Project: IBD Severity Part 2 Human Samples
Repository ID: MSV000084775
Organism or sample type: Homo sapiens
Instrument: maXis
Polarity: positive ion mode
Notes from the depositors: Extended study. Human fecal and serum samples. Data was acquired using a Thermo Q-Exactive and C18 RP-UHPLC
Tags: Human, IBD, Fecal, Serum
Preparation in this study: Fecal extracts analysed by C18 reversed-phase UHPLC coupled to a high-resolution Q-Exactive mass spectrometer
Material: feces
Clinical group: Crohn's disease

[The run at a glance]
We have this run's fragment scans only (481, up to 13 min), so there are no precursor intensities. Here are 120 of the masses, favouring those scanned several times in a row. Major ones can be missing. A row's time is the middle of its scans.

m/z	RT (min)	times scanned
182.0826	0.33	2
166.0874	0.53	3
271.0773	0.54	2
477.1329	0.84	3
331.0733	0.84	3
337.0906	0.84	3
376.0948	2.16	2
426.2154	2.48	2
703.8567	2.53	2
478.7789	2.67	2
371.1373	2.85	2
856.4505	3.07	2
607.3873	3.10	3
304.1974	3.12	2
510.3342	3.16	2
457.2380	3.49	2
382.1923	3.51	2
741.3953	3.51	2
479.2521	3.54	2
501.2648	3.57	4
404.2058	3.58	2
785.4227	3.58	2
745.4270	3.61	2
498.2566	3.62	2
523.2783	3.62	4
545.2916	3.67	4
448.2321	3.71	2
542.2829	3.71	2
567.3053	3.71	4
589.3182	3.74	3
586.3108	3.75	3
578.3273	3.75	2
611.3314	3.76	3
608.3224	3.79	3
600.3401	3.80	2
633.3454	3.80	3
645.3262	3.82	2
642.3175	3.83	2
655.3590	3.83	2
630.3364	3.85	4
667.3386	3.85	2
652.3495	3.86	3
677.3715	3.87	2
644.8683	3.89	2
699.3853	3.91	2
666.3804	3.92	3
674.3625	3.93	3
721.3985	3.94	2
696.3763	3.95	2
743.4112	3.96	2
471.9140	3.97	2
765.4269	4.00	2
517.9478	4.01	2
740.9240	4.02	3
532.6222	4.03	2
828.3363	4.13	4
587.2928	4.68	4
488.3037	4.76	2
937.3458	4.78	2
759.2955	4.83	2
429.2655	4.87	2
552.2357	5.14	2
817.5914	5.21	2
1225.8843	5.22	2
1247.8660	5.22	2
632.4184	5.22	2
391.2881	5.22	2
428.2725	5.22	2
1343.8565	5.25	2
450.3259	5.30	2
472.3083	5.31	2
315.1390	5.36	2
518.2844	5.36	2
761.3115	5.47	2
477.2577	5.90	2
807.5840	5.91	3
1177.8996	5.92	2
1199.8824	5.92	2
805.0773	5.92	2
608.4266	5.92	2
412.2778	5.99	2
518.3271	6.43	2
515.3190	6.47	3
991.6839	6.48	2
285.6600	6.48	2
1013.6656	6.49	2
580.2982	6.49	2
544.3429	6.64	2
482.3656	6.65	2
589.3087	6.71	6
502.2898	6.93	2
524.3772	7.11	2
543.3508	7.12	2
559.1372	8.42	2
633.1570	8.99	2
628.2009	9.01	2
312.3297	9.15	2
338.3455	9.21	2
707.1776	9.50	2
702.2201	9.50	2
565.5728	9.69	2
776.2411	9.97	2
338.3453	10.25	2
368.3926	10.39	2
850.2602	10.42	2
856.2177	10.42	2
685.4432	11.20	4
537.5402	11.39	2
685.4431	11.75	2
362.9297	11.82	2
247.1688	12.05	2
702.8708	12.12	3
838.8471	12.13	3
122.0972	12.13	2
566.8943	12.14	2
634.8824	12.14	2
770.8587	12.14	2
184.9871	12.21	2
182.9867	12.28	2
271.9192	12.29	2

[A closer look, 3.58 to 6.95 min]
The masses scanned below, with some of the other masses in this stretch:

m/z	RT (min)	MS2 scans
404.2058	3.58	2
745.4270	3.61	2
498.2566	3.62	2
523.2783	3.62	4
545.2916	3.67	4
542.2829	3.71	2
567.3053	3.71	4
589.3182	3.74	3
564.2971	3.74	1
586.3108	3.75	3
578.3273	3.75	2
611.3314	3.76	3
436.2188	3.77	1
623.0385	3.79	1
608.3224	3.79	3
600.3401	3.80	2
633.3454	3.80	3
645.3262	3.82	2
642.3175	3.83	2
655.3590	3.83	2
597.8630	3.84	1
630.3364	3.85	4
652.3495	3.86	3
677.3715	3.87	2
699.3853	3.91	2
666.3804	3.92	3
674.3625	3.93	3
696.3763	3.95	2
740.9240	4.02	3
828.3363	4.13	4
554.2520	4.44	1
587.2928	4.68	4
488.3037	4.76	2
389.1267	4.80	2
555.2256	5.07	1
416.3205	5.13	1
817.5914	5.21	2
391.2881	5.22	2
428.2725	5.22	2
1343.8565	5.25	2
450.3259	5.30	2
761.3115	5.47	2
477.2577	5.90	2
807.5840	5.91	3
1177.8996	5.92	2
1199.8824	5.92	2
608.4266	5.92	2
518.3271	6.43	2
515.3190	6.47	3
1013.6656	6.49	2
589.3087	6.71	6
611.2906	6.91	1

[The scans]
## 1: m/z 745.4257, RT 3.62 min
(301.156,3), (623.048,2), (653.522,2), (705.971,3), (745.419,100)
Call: Best ion formula, uncertain: C32H66NaO17+. This ion alone may not settle the call.

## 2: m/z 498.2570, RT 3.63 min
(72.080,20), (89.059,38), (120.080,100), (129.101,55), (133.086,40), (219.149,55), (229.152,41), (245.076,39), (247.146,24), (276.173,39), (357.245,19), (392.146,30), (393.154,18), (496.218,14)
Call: Low-mass fragments fit 133.086 C6H13O3+, 120.080 C8H10N+, 89.059 C4H9O2+, 72.080 C4H10N+. No confident formula. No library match.

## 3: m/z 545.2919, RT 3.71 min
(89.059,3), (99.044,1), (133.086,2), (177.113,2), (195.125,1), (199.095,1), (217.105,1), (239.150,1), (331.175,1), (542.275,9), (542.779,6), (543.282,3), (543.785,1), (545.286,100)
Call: Low-mass fragments fit 133.086 C6H13O3+, 99.044 C5H7O2+, 89.059 C4H9O2+. No confident formula. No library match.

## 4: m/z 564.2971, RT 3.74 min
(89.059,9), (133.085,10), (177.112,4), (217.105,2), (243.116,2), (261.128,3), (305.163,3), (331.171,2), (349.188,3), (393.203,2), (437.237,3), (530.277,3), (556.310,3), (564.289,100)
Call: Low-mass fragments fit 89.059 C4H9O2+. No confident formula. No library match.

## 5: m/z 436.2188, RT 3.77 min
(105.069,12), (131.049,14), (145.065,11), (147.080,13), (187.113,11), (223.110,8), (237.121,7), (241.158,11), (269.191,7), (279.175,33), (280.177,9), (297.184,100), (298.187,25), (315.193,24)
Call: Best ion formula, uncertain: C23H34NO5S+.
Peaks: 315.193 = C20H27O3+; 297.184 = C20H25O2+; 269.191 = C16H29OS+; 241.158 = C17H21O+; 147.080 = C10H11O+; 131.049 = C9H7O+; 105.069 = C8H9+

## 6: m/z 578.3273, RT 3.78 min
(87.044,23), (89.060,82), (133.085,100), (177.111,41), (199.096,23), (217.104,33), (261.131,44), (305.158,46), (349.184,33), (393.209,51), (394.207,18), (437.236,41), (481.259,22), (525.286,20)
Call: Low-mass fragments fit 133.085 C6H13O3+, 89.060 C4H9O2+, 87.044 C4H7O2+. No confident formula. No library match.

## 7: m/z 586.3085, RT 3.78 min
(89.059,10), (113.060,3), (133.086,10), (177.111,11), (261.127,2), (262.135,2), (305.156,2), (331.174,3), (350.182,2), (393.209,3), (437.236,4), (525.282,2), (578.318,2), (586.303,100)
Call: Low-mass fragments fit 133.086 C6H13O3+, 113.060 C6H9O2+, 89.059 C4H9O2+. No confident formula. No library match.

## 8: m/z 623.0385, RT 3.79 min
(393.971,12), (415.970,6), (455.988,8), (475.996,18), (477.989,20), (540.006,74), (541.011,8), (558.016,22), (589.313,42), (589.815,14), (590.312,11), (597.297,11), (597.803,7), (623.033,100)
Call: Likely inorganic or metal-containing ion. A better scan would help confirm this.

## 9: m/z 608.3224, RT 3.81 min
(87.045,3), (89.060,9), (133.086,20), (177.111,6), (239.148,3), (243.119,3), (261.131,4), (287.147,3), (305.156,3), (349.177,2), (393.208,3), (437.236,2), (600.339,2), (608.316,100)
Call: Low-mass fragments fit 133.086 C6H13O3+, 89.060 C4H9O2+. No confident formula. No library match.

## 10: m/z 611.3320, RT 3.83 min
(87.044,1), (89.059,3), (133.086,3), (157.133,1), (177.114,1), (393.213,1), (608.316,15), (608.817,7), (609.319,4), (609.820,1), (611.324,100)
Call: Low-mass fragments fit 157.133 C8H17N2O+, 133.086 C6H13O3+, 89.059 C4H9O2+. No confident formula. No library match.

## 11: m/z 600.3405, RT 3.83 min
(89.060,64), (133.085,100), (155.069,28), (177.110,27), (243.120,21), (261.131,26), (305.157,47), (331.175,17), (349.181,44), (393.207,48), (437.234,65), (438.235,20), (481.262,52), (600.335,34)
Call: Low-mass fragments fit 89.060 C4H9O2+. No confident formula. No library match.

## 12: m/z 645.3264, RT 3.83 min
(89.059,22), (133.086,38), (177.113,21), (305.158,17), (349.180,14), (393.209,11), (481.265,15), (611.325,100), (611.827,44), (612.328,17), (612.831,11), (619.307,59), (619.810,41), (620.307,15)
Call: Low-mass fragments fit 133.086 C6H13O3+, 89.059 C4H9O2+. No confident formula. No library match.

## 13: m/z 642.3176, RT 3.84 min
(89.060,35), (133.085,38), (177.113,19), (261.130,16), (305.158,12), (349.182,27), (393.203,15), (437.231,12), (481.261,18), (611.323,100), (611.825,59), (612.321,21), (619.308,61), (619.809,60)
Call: Low-mass fragments fit 133.085 C6H13O3+, 89.060 C4H9O2+. No confident formula. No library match.

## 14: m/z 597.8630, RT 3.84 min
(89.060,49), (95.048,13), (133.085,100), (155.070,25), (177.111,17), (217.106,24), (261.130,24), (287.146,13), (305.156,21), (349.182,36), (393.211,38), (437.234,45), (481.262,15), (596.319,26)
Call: Low-mass fragments fit 155.070 C8H11O3+, 133.085 C6H13O3+, 89.060 C4H9O2+. No confident formula. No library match.

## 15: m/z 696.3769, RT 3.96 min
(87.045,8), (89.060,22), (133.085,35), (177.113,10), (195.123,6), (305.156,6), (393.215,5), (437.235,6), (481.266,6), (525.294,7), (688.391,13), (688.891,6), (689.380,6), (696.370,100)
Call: Low-mass fragments fit 133.085 C6H13O3+, 89.060 C4H9O2+. No confident formula. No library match.

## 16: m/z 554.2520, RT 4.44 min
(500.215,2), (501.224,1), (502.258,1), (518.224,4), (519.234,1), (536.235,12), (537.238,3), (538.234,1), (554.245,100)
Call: Losses from the precursor: H2O to 536.235, 2 H2O to 518.224. No confident formula. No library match.

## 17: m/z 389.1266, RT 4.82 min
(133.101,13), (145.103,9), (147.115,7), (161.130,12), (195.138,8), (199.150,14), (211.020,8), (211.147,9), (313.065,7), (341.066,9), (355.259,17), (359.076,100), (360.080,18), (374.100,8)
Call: C20H21O8+; most likely C20H20O8 as [M+H]+. No structure assigned. Likely class: Flavonoids.
Peaks: 359.076 = C18H15O8+ (C2H6 lost); 341.066 = C18H13O7+; 211.147 = C16H19+; 147.115 = C11H15+; 133.101 = C10H13+
Candidates for C20H20O8 [M+H]+, with the chance of each: 3'-Demethylnobiletin, COc1ccc(-c2cc(=O)c3c(OC)c(OC)c(OC)c(OC)c3o2)cc1O 0.15; 4'-hydroxy-3',5,6,7,8-pentamethoxyflavone, COc1cc(-c2cc(=O)c3c(OC)c(OC)c(OC)c(OC)c3o2)ccc1O 0.08; 5-Demethylnobiletin, COc1ccc(-c2cc(=O)c3c(O)c(OC)c(OC)c(OC)c3o2)cc1OC 0.04; other 0.73

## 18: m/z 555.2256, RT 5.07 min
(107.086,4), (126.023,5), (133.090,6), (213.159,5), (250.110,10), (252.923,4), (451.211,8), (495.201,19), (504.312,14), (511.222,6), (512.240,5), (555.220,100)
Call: Best ion formula, uncertain: C28H36NaO10+.

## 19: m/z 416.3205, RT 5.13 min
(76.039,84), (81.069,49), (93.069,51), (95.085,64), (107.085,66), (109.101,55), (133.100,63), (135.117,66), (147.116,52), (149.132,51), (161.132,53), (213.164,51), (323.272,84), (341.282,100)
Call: Tentatively Glycolithocholic acid, CC(CCC(=O)NCC(=O)O)C1CCC2C3CCC4CC(O)CCC4(C)C3CCC12C (C26H43NO4, [M+H-H2O]+).
Peaks: 341.282 = C24H37O+ (C2H5NO2 lost); 323.272 = C24H35+ (C2H7NO3 lost); 213.164 = C16H21+; 161.132 = C12H17+; 149.132 = C11H17+; 147.116 = C11H15+; 135.117 = C10H15+; 133.100 = C10H13+; 109.101 = C8H13+; 107.085 = C8H11+; 95.085 = C7H11+; 93.069 = C7H9+; 81.069 = C6H9+; 76.039 = C2H6NO2+
Candidates for C26H43NO4 [M+H-H2O]+, with the chance of each: Glycolithocholic acid, CC(CCC(=O)NCC(=O)O)C1CCC2C3CCC4CC(O)CCC4(C)C3CCC12C 0.64; other 0.36

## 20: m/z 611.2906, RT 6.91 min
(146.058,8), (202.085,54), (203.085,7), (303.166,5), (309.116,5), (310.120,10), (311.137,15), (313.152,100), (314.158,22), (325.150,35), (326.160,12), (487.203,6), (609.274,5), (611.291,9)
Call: C33H40N4NaO6+; most likely C33H40N4O6 as [M+Na]+. No structure assigned.
Peaks: 326.160 = C20H21N3Na+; 314.158 = C15H24NO6+; 313.152 = C16H22N2NaO3+; 309.116 = C11H18N4NaO5+; 203.085 = C16H11+; 202.085 = C12H12NO2+; 146.058 = C7H9NNaO+

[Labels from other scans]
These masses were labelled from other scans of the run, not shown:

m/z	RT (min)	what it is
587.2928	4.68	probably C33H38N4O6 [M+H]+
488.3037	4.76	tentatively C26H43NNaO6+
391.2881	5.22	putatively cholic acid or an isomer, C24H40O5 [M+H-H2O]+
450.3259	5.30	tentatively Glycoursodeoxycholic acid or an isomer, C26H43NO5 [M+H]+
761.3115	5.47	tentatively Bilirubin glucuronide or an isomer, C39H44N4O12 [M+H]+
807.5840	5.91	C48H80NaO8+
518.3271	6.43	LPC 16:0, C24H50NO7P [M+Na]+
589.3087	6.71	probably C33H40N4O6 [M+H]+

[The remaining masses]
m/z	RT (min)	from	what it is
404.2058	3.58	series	likely a PEG-type polymer or detergent, in a series 44.026 Da apart in neutral mass
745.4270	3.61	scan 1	tentatively C32H66NaO17+
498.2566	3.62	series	likely a PEG-type polymer or detergent, in a series 44.026 Da apart in neutral mass
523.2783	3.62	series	likely a PEG-type polymer or detergent, in a series 44.026 Da apart in neutral mass
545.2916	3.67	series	likely a PEG-type polymer or detergent, in a series 44.026 Da apart in neutral mass
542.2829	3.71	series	likely a PEG-type polymer or detergent, in a series 44.026 Da apart in neutral mass
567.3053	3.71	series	likely a PEG-type polymer or detergent, in a series 44.026 Da apart in neutral mass
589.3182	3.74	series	likely a PEG-type polymer or detergent, in a series 44.026 Da apart in neutral mass
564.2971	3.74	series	likely a PEG-type polymer or detergent, in a series 44.026 Da apart in neutral mass
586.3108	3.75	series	likely a PEG-type polymer or detergent, in a series 44.026 Da apart in neutral mass
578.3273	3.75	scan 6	no label
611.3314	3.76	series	likely a PEG-type polymer or detergent, in a series 44.026 Da apart in neutral mass
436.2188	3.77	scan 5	tentatively C23H34NO5S+
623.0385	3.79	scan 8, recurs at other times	probably an inorganic or metal-containing ion (perhaps background, or a peak's tail)
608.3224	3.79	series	likely a PEG-type polymer or detergent, in a series 44.026 Da apart in neutral mass
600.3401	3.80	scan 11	no label
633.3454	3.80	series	likely a PEG-type polymer or detergent, in a series 44.026 Da apart in neutral mass
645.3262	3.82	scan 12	no label
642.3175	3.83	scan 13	no label
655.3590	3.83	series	likely a PEG-type polymer or detergent, in a series 44.026 Da apart in neutral mass
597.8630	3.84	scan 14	no label
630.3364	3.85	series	likely a PEG-type polymer or detergent, in a series 44.026 Da apart in neutral mass
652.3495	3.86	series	likely a PEG-type polymer or detergent, in a series 44.026 Da apart in neutral mass
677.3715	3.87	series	likely a PEG-type polymer or detergent, in a series 44.026 Da apart in neutral mass
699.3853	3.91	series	likely a PEG-type polymer or detergent, in a series 44.026 Da apart in neutral mass
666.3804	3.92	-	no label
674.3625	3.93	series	likely a PEG-type polymer or detergent, in a series 44.026 Da apart in neutral mass
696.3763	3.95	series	likely a PEG-type polymer or detergent, in a series 44.026 Da apart in neutral mass
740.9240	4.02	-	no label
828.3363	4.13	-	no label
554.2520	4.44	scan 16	no label
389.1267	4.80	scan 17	probably C20H20O8 [M+H]+
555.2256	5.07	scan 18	tentatively C28H36NaO10+
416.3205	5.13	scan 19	tentatively Glycolithocholic acid, C26H43NO4 [M+H-H2O]+
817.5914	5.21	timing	probably [2M+H]+ of the molecule that gives 391.2881 (putatively cholic acid or an isomer)
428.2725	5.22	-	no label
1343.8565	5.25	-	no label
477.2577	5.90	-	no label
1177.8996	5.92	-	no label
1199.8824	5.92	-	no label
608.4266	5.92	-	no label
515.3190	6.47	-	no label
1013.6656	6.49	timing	probably [2M+Na]+ of the molecule that gives 518.3271 (LPC 16:0)
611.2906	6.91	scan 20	probably C33H40N4O6 [M+Na]+

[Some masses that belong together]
- At 5.22 min, 2 masses probably come from one molecule, putatively cholic acid or an isomer (C24H40O5): 391.2881 [M+H-H2O]+ and 817.5914 [2M+H]+.
- At 6.43 min, 2 masses probably come from one molecule, LPC 16:0 (C24H50NO7P): 518.3271 [M+Na]+ and 1013.6656 [2M+Na]+.